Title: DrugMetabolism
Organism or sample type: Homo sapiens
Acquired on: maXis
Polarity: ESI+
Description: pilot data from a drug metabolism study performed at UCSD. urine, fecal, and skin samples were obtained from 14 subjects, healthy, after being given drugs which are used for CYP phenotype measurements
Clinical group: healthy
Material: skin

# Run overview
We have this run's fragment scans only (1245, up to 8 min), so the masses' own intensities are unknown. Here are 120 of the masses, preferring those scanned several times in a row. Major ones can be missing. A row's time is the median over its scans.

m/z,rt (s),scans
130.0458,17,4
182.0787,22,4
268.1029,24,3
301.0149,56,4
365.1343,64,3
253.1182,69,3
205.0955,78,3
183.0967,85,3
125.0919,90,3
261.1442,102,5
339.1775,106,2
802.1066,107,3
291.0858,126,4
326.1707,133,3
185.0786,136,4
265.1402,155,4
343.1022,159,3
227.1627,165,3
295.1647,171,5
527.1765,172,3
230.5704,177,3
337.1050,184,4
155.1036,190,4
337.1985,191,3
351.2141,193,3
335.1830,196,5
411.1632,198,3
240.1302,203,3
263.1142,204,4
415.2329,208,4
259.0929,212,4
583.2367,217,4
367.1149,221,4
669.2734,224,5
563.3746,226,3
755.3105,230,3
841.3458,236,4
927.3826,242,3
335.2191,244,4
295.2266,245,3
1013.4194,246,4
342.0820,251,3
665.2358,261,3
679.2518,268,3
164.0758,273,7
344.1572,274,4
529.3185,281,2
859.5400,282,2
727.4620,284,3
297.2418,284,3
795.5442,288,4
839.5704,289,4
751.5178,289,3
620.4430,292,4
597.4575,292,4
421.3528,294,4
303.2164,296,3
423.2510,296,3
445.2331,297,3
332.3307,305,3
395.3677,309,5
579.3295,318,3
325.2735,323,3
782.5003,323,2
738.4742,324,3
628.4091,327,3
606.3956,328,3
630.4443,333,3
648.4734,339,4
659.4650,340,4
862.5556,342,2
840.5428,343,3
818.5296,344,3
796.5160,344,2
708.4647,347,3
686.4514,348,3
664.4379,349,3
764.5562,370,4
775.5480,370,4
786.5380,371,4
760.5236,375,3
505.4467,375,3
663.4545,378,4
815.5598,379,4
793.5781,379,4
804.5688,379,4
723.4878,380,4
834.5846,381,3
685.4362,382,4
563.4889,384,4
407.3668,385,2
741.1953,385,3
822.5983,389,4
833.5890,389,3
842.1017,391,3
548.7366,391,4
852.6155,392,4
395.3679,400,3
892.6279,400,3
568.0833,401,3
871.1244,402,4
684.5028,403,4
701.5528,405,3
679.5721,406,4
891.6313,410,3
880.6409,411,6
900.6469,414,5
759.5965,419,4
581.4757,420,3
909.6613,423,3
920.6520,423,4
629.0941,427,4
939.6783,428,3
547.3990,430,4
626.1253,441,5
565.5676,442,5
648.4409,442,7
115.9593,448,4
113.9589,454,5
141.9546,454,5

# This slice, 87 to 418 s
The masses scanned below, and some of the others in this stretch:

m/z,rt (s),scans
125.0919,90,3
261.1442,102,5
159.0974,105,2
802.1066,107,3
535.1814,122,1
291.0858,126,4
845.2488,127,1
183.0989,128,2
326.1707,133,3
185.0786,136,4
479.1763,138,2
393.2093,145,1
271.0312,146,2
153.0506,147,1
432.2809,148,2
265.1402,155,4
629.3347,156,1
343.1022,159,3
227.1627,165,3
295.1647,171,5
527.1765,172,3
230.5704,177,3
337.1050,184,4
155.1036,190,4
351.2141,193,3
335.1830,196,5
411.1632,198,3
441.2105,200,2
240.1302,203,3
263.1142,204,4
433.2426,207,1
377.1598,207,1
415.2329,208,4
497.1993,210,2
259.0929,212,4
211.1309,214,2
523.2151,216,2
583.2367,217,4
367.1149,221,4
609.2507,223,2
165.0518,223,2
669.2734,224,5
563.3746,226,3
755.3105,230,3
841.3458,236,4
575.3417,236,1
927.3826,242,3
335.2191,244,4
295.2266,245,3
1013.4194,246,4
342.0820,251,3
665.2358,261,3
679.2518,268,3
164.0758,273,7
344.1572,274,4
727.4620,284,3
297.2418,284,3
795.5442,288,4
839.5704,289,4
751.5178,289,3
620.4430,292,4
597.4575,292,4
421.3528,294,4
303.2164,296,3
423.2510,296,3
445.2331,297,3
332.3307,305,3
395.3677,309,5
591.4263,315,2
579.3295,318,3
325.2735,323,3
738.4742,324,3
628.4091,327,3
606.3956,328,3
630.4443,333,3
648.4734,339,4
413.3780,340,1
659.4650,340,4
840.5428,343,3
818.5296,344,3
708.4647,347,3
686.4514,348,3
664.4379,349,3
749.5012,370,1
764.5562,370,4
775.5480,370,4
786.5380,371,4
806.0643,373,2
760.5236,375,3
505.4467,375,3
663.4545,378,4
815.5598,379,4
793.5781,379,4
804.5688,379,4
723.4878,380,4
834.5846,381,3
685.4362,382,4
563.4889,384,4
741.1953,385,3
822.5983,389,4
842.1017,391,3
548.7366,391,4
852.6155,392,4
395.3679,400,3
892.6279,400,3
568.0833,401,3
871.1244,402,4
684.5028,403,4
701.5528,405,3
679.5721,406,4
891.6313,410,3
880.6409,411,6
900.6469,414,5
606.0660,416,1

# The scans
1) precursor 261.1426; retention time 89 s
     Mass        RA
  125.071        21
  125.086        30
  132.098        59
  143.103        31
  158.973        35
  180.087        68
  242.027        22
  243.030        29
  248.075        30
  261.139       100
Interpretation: Composition C11H21N2O5+; not identified further. A better scan would help confirm this.

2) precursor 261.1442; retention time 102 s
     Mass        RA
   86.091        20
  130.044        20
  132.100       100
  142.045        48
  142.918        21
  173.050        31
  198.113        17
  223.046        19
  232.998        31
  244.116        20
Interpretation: [M+H]+ of C11H20N2O5; a weak lead is gamma-Glutamylleucine, CC(C)CC(NC(=O)CCC(N)C(=O)O)C(=O)O or something close to it.

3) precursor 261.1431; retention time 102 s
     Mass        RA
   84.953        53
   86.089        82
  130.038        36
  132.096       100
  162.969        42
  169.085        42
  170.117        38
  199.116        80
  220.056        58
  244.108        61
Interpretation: Tentative composition C11H21N2O5+. A better scan would help confirm this.

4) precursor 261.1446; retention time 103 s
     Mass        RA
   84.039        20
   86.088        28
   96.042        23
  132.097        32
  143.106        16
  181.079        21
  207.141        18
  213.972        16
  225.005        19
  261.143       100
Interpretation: Tentative composition C11H21N2O5+. A better scan would help confirm this.

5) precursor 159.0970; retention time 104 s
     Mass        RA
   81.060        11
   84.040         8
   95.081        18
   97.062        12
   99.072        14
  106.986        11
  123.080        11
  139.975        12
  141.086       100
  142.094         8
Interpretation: Neutral losses: H2O to 141.086, CH2O2 + H2O to 95.081. Formula: undetermined. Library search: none.

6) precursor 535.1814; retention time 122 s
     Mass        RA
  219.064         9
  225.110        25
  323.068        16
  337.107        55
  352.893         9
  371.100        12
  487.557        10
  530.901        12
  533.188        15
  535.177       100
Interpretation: Tentative composition C25H26F3N4O6+. A better scan would help confirm this. Estimated probability 0.76.

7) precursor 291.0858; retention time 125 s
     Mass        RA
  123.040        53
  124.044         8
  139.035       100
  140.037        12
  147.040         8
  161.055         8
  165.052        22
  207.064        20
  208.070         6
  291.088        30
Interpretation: Composition C15H15O6+; not identified further. A better scan would help confirm this. Some main peaks are unassigned, so the spectrum may be mixed.

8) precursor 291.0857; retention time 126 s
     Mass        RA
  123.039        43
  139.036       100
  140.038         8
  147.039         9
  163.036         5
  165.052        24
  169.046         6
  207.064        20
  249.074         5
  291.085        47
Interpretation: Composition C15H15O6+; not identified further. A better scan would help confirm this. Some main peaks are unassigned, so the spectrum may be mixed.

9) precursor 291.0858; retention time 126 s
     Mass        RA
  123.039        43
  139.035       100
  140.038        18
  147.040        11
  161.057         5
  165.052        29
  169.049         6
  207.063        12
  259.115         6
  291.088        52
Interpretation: Composition C15H15O6+; not identified further. A better scan would help confirm this. Some main peaks are unassigned, so the spectrum may be mixed.

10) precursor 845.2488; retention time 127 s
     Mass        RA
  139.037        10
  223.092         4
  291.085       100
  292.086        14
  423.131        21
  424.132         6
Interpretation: Composition C40H45O20+; not identified further. Estimated probability 0.94. Likely class: Flavonoids.
Annotated peaks: 139.037 C7H7O3+; 291.085 C15H15O6+

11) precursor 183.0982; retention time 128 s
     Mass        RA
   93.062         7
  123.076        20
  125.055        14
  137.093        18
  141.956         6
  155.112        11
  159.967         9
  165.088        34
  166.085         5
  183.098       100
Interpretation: Tentative composition C8H16NaO3+. This ion alone may not settle the call.

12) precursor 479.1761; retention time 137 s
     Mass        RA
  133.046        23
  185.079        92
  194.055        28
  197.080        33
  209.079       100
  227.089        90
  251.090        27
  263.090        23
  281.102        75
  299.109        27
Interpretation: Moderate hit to Kelampayoside A, COc1cc(OC2OC(COC3OCC(O)(CO)C3O)C(O)C(O)C2O)cc(OC)c1OC; C20H30O13 as [M+H]+. The formula is firmer than the structure. Compound class: Organic oxygen compounds / Organooxygen compounds.
Annotated peaks: 185.079 C9H13O4+; 197.080 C10H13O4+; 209.079 C11H13O4+; 227.089 C11H15O5+; 251.090 C13H15O5+; 263.090 C14H15O5+; 281.102 C14H17O6+ loss of C6H14O7

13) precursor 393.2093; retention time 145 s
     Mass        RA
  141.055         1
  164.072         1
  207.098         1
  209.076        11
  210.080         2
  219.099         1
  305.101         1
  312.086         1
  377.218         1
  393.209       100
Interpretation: Composition C16H34NaO9+; not identified further. This ion alone may not settle the call. Estimated probability 0.93.
Annotated peaks: 141.055 C7H9O3+; 393.209 precursor

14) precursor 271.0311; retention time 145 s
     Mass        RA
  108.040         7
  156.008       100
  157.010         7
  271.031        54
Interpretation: [M+H]+ of sulfamethizole (C9H10N4O2S2); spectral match. Cc1nnc(NS(=O)(=O)c2ccc(N)cc2)s1 Stereochemistry is not determined. Belongs to Benzenoids / Benzene and substituted derivatives.

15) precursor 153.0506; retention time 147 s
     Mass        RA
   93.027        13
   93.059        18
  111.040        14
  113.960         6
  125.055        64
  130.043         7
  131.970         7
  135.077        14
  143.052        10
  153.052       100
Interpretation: Tentative composition C6H10NaO3+. A better scan would help confirm this.

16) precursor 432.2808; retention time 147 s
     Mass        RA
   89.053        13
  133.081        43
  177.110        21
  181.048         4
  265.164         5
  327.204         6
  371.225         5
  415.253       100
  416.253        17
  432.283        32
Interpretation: Composition C18H42NO10+; not identified further. This ion alone may not settle the call. Estimated probability 0.93.
Annotated peaks: 177.110 C8H17O4+; 181.048 C9H9O4+; 371.225 C16H35O9+ loss of C2H7NO; 415.253 C18H39O10+ loss of NH3; 432.283 precursor

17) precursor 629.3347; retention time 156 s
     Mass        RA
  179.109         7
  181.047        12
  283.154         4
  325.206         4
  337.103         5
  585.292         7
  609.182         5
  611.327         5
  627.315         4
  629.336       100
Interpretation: Best formula C38H45FN2O5 as [M+H]+; not identified further.
Annotated peaks: 179.109 C8H16FO3+; 181.047 C9H9O4+; 283.154 C15H23O5+; 325.206 C21H26FN2+; 585.292 C37H42FO5+ loss of CH4N2; 611.327 C38H44FN2O4+ loss of H2O; 629.336 precursor

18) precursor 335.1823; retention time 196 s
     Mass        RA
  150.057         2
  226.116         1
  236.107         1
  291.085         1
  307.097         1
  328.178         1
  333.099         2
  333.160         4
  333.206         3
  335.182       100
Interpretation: Tentative composition C17H28NaO5+. This ion alone may not settle the call.

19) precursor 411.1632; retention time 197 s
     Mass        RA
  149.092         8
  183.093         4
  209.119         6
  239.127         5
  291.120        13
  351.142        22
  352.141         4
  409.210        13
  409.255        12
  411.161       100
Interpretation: Tentative composition C18H28NaO9+. A better scan would help confirm this.

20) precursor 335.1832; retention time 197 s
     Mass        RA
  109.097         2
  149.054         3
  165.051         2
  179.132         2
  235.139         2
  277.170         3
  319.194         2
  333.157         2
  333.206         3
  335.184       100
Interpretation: Tentative composition C17H28NaO5+. This ion alone may not settle the call.

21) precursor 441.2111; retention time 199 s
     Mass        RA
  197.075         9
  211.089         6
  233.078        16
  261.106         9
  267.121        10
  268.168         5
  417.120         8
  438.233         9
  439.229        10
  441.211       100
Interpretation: Tentative composition C20H34NaO9+. A better scan would help confirm this.

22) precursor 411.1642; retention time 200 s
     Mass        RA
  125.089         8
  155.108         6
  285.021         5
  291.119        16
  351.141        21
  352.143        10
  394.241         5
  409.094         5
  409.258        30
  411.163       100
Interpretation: Tentative composition C18H28NaO9+. A better scan would help confirm this.

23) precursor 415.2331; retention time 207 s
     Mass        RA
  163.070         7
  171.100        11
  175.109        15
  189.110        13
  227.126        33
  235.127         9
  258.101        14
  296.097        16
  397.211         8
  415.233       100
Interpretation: Composition C21H35O8+; not identified further. A better scan would help confirm this.

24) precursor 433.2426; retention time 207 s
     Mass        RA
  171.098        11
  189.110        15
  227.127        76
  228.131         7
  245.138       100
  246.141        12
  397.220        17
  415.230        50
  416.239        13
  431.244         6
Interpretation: Tentative composition C21H37O9+.
Annotated peaks: 189.110 C9H17O4+; 227.127 C12H19O4+; 245.138 C12H21O5+ loss of C9H16O4; 397.220 C21H33O7+ loss of 2 H2O; 415.230 C21H35O8+ loss of H2O

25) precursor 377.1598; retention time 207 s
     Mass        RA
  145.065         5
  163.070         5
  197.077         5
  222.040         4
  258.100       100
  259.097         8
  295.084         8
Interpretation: Tentative composition C18H26NaO7+. This ion alone may not settle the call. Estimated probability 0.59.
Annotated peaks: 145.065 C10H9O+; 163.070 C8H12NaO2+; 197.077 C8H14NaO4+ loss of C10H12O3; 259.097 C15H15O4+

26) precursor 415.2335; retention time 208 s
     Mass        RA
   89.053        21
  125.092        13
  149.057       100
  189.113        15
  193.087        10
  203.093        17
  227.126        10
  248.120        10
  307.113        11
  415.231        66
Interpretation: Composition C21H35O8+; not identified further. A better scan would help confirm this. Some main peaks are unassigned, so the spectrum may be mixed.

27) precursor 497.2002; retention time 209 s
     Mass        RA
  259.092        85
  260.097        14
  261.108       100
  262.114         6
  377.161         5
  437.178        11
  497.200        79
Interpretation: Tentative composition C22H34NaO11+. A better scan would help confirm this. Estimated probability 0.73.
Annotated peaks: 259.092 C13H16NaO4+; 377.161 C20H25O7+; 497.200 precursor

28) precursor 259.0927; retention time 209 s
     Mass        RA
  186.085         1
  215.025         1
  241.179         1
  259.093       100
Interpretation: Tentative composition C13H16NaO4+. A better scan would help confirm this.

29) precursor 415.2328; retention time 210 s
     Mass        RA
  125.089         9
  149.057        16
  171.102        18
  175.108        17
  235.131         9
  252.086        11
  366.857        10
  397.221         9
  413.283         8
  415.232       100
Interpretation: Composition C21H35O8+; not identified further. A better scan would help confirm this.

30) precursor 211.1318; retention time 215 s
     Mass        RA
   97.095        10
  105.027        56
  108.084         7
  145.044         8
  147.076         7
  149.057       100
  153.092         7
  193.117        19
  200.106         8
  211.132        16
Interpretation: Composition C12H19O3+; not identified further. A better scan would help confirm this. Some main peaks are unassigned, so the spectrum may be mixed.

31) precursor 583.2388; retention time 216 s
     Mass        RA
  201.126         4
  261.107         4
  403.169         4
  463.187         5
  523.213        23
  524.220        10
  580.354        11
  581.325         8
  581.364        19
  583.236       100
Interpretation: Tentative composition C26H40NaO13+. A better scan would help confirm this. Estimated probability 0.77.
Annotated peaks: 261.107 C13H18NaO4+; 403.169 C20H28NaO7+ loss of C6H12O6; 463.187 C22H32NaO9+ loss of C4H8O4; 523.213 C24H36NaO11+ loss of C2H4O2; 583.236 precursor

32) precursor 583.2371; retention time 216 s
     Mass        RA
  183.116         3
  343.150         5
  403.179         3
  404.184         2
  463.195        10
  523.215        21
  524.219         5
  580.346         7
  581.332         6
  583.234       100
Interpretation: Tentative composition C26H40NaO13+. A better scan would help confirm this. Estimated probability 0.77.
Annotated peaks: 183.116 C14H15+; 343.150 C18H24NaO5+; 403.179 C15H31O12+ loss of C11H9NaO; 583.234 precursor

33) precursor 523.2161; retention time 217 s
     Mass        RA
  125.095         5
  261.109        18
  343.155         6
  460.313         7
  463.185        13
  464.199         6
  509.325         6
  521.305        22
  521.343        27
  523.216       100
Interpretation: Tentative composition C24H36NaO11+. A better scan would help confirm this.

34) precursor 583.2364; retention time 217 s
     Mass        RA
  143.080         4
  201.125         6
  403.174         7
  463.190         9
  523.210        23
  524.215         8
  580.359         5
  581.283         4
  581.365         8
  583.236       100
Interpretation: Tentative composition C26H40NaO13+. A better scan would help confirm this. Estimated probability 0.77.
Annotated peaks: 403.174 C20H28NaO7+ loss of C6H12O6; 523.210 C24H36NaO11+ loss of C2H4O2; 583.236 precursor

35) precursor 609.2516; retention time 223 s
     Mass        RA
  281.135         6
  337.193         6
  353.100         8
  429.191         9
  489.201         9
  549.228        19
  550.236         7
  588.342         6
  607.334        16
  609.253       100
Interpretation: Tentative composition C28H42NaO13+. A better scan would help confirm this.

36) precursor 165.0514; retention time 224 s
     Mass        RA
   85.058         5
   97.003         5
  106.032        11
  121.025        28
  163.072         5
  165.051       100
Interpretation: Tentative composition C7H10NaO3+. Estimated probability 0.68.
Annotated peaks: 121.025 C5H6NaO2+ loss of C2H4O; 165.051 precursor

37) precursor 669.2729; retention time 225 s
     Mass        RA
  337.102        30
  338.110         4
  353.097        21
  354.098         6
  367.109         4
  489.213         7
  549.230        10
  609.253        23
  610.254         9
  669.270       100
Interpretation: Neutral losses: C2H4O2 to 609.253, C6H12O6 to 489.213. Formula: undetermined. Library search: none.

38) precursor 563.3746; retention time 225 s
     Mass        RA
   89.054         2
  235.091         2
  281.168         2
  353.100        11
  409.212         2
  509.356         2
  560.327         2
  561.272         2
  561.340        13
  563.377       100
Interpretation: Tentative composition C27H56NaO10+. This ion alone may not settle the call.

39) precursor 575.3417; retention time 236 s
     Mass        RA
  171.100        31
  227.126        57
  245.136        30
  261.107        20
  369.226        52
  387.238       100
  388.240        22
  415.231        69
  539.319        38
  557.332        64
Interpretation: Likely formula C29H50O11 ([M+H]+, ion C29H51O11+). Estimated probability 0.93. Likely class: Glycerolipids.
Annotated peaks: 171.100 C9H15O3+; 227.126 C12H19O4+; 245.136 C12H21O5+; 369.226 C20H33O6+; 387.238 C20H35O7+ loss of C9H16O4; 415.231 C21H35O8+ loss of C8H16O3; 539.319 C29H47O9+ loss of 2 H2O; 557.332 C29H49O10+ loss of H2O

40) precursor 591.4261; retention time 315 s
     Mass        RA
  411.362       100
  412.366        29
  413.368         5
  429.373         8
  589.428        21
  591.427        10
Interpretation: Likely formula C35H58O7 ([M+H]+, ion C35H59O7+). Estimated probability 0.95.
Annotated peaks: 411.362 C29H47O+ loss of C6H12O6; 429.373 C29H49O2+ loss of C6H10O5; 591.427 precursor
Chance of each structure for C35H58O7 [M+H]+: CCC(CCC(C)C1CCC2C3C(=O)C=C4CC(OC5OC(CO)C(O)C(O)C5O)CCC4(C)C3CCC12C)C(C)C 47%; none of these 53%

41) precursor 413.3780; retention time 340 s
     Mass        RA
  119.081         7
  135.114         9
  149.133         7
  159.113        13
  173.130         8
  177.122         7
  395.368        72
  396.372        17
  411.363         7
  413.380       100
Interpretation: Composition C29H49O+; not identified further. Estimated probability 0.94.
Annotated peaks: 149.133 C11H17+; 173.130 C13H17+; 395.368 C29H47+ loss of H2O; 413.380 precursor
Chance of each structure for C29H48O [M+H]+: 4,4-dimethyl-8,14-cholestadien-3beta-ol, CC(C)CCCC(C)C1CC=C2C3=C(CCC21C)C1(C)CCC(O)C(C)(C)C1CC3 14%; CC(C)CCCC(C)C1CCC2C3=CC=C4CCC(O)CCC4(C)C(CCC21C)C3 6%; none of these 80%

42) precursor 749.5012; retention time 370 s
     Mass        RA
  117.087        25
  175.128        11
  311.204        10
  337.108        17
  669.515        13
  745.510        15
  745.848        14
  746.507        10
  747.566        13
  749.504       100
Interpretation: Tentative composition C41H75NaO8P+. This ion alone may not settle the call.

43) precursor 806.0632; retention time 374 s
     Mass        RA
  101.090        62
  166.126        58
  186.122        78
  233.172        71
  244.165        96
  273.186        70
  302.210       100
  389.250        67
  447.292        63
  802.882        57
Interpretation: Formula: undetermined. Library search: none.

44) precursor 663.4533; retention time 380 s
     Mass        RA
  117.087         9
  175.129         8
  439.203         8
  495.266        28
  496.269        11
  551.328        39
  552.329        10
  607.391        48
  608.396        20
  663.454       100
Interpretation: [M+H]+ of C42H63O4P. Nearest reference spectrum Tris(2,4-di-tert-butylphenyl)phosphate, CC(C)(C)c1ccc(OP(=O)(Oc2ccc(C(C)(C)C)cc2C(C)(C)C)Oc2ccc(C(C)(C)C)cc2C(C)(C)C)c(C(C)(C)C)c1; the fit is partial, so an isomer is as likely. Class: Organic phosphoric acids and derivatives.
Annotated peaks: 439.203 C26H32O4P+; 495.266 C30H40O4P+ loss of C12H24; 551.328 C34H48O4P+ loss of C8H16; 607.391 C38H56O4P+ loss of C4H8; 663.454 precursor

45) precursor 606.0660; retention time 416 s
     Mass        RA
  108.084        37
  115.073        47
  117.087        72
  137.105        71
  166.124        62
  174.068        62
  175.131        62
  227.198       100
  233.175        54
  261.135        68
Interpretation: Small ions: 166.124 C10H16NO+. Formula: undetermined. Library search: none.

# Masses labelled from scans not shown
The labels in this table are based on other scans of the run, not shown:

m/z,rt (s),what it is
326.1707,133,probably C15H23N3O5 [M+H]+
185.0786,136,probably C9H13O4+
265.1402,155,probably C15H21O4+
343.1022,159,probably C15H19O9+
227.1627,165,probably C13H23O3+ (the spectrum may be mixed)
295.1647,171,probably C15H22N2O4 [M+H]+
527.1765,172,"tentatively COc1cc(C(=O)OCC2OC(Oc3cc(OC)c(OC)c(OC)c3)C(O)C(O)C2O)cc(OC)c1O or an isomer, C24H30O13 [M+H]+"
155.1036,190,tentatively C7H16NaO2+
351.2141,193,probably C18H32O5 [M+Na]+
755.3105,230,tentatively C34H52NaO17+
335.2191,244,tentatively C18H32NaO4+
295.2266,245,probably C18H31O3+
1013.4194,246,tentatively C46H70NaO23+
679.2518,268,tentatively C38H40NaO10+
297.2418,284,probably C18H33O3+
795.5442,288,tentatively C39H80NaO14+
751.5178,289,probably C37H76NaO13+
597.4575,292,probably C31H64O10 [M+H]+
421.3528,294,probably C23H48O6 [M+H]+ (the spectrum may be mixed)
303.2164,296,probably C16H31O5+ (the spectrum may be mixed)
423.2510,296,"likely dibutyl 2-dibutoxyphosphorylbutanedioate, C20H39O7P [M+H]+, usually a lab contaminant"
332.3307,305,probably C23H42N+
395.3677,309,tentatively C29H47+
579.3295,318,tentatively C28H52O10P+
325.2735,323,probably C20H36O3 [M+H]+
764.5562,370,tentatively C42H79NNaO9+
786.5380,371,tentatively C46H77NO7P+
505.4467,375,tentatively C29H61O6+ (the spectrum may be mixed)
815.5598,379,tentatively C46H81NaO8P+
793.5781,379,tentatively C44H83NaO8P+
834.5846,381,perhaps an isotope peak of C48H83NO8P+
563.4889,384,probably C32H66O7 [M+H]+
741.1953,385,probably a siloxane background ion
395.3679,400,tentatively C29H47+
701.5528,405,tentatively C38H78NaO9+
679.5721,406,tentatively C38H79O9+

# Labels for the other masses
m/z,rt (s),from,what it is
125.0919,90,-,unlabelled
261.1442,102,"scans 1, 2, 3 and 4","tentatively gamma-Glutamylleucine or an isomer, C11H20N2O5 [M+H]+"
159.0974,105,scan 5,unlabelled
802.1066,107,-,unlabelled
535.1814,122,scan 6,tentatively C25H26F3N4O6+
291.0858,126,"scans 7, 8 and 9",probably C15H15O6+ (the spectrum may be mixed)
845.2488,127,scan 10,C40H45O20+
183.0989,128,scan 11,tentatively C8H16NaO3+
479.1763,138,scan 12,"tentatively Kelampayoside A or an isomer, C20H30O13 [M+H]+"
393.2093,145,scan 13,probably C16H34NaO9+
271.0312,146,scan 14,"putatively sulfamethizole, C9H10N4O2S2 [M+H]+, often an added standard"
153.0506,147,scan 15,tentatively C6H10NaO3+
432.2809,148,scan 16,probably C18H42NO10+
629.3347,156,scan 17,probably C38H45FN2O5 [M+H]+
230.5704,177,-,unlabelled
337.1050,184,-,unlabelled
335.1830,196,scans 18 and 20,tentatively C17H28NaO5+
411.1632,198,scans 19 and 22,tentatively C18H28NaO9+
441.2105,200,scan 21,tentatively C20H34NaO9+
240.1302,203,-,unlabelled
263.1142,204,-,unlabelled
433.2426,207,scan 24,tentatively C21H37O9+
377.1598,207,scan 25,tentatively C18H26NaO7+
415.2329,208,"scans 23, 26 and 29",probably C21H35O8+
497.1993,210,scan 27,tentatively C22H34NaO11+
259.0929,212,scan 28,tentatively C13H16NaO4+
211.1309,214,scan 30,probably C12H19O3+ (the spectrum may be mixed)
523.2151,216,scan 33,tentatively C24H36NaO11+
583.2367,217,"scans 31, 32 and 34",tentatively C26H40NaO13+
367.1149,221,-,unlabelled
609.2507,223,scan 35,tentatively C28H42NaO13+
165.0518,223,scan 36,tentatively C7H10NaO3+
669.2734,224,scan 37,unlabelled
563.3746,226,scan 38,tentatively C27H56NaO10+
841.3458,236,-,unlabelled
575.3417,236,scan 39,probably C29H50O11 [M+H]+
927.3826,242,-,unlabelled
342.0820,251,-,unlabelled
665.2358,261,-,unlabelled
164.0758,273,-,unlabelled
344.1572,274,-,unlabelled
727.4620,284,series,"probably a PEG-type polymer or detergent, in a series 44.026 Da apart in neutral mass"
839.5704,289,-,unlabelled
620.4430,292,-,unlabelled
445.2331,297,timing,"probably [M+Na]+ of the molecule that gives 423.2510 (likely dibutyl 2-dibutoxyphosphorylbutanedioate), usually a lab contaminant"
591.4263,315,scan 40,probably C35H58O7 [M+H]+
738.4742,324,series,"probably a PEG-type polymer or detergent, in a series 44.026 Da apart in neutral mass"
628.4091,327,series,"probably a PEG-type polymer or detergent, in a series 44.026 Da apart in neutral mass"
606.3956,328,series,"probably a PEG-type polymer or detergent, in a series 44.026 Da apart in neutral mass"
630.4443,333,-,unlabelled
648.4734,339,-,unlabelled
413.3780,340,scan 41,C29H49O+
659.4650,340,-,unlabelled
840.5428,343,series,"probably a PEG-type polymer or detergent, in a series 44.026 Da apart in neutral mass"
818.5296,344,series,"probably a PEG-type polymer or detergent, in a series 44.026 Da apart in neutral mass"
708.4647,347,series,"probably a PEG-type polymer or detergent, in a series 44.026 Da apart in neutral mass"
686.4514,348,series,"probably a PEG-type polymer or detergent, in a series 44.026 Da apart in neutral mass"
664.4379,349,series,"probably a PEG-type polymer or detergent, in a series 44.026 Da apart in neutral mass"
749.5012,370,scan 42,tentatively C41H75NaO8P+
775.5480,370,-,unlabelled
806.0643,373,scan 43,unlabelled
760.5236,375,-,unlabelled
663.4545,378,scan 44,"tentatively Tris(2,4-di-tert-butylphenyl)phosphate or an isomer, C42H63O4P [M+H]+, usually a lab contaminant"
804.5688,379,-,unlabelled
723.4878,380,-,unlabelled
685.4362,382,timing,"probably [M+Na]+ of the molecule that gives 663.4545 (tentatively Tris(2,4-di-tert-butylphenyl)phosphate or an isomer), usually a lab contaminant"
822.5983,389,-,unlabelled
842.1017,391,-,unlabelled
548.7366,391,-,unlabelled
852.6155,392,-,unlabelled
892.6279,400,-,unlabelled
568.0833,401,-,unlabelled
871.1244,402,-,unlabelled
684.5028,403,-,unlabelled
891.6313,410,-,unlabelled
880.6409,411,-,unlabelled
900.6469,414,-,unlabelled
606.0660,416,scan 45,unlabelled

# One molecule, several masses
- At 296 s, 2 masses probably come from one molecule, likely dibutyl 2-dibutoxyphosphorylbutanedioate (C20H39O7P), usually a lab contaminant: 423.2510 [M+H]+ and 445.2331 [M+Na]+.
- At 378 s, 2 masses probably come from one molecule, tentatively Tris(2,4-di-tert-butylphenyl)phosphate or an isomer (C42H63O4P), usually a lab contaminant: 663.4545 [M+H]+ and 685.4362 [M+Na]+.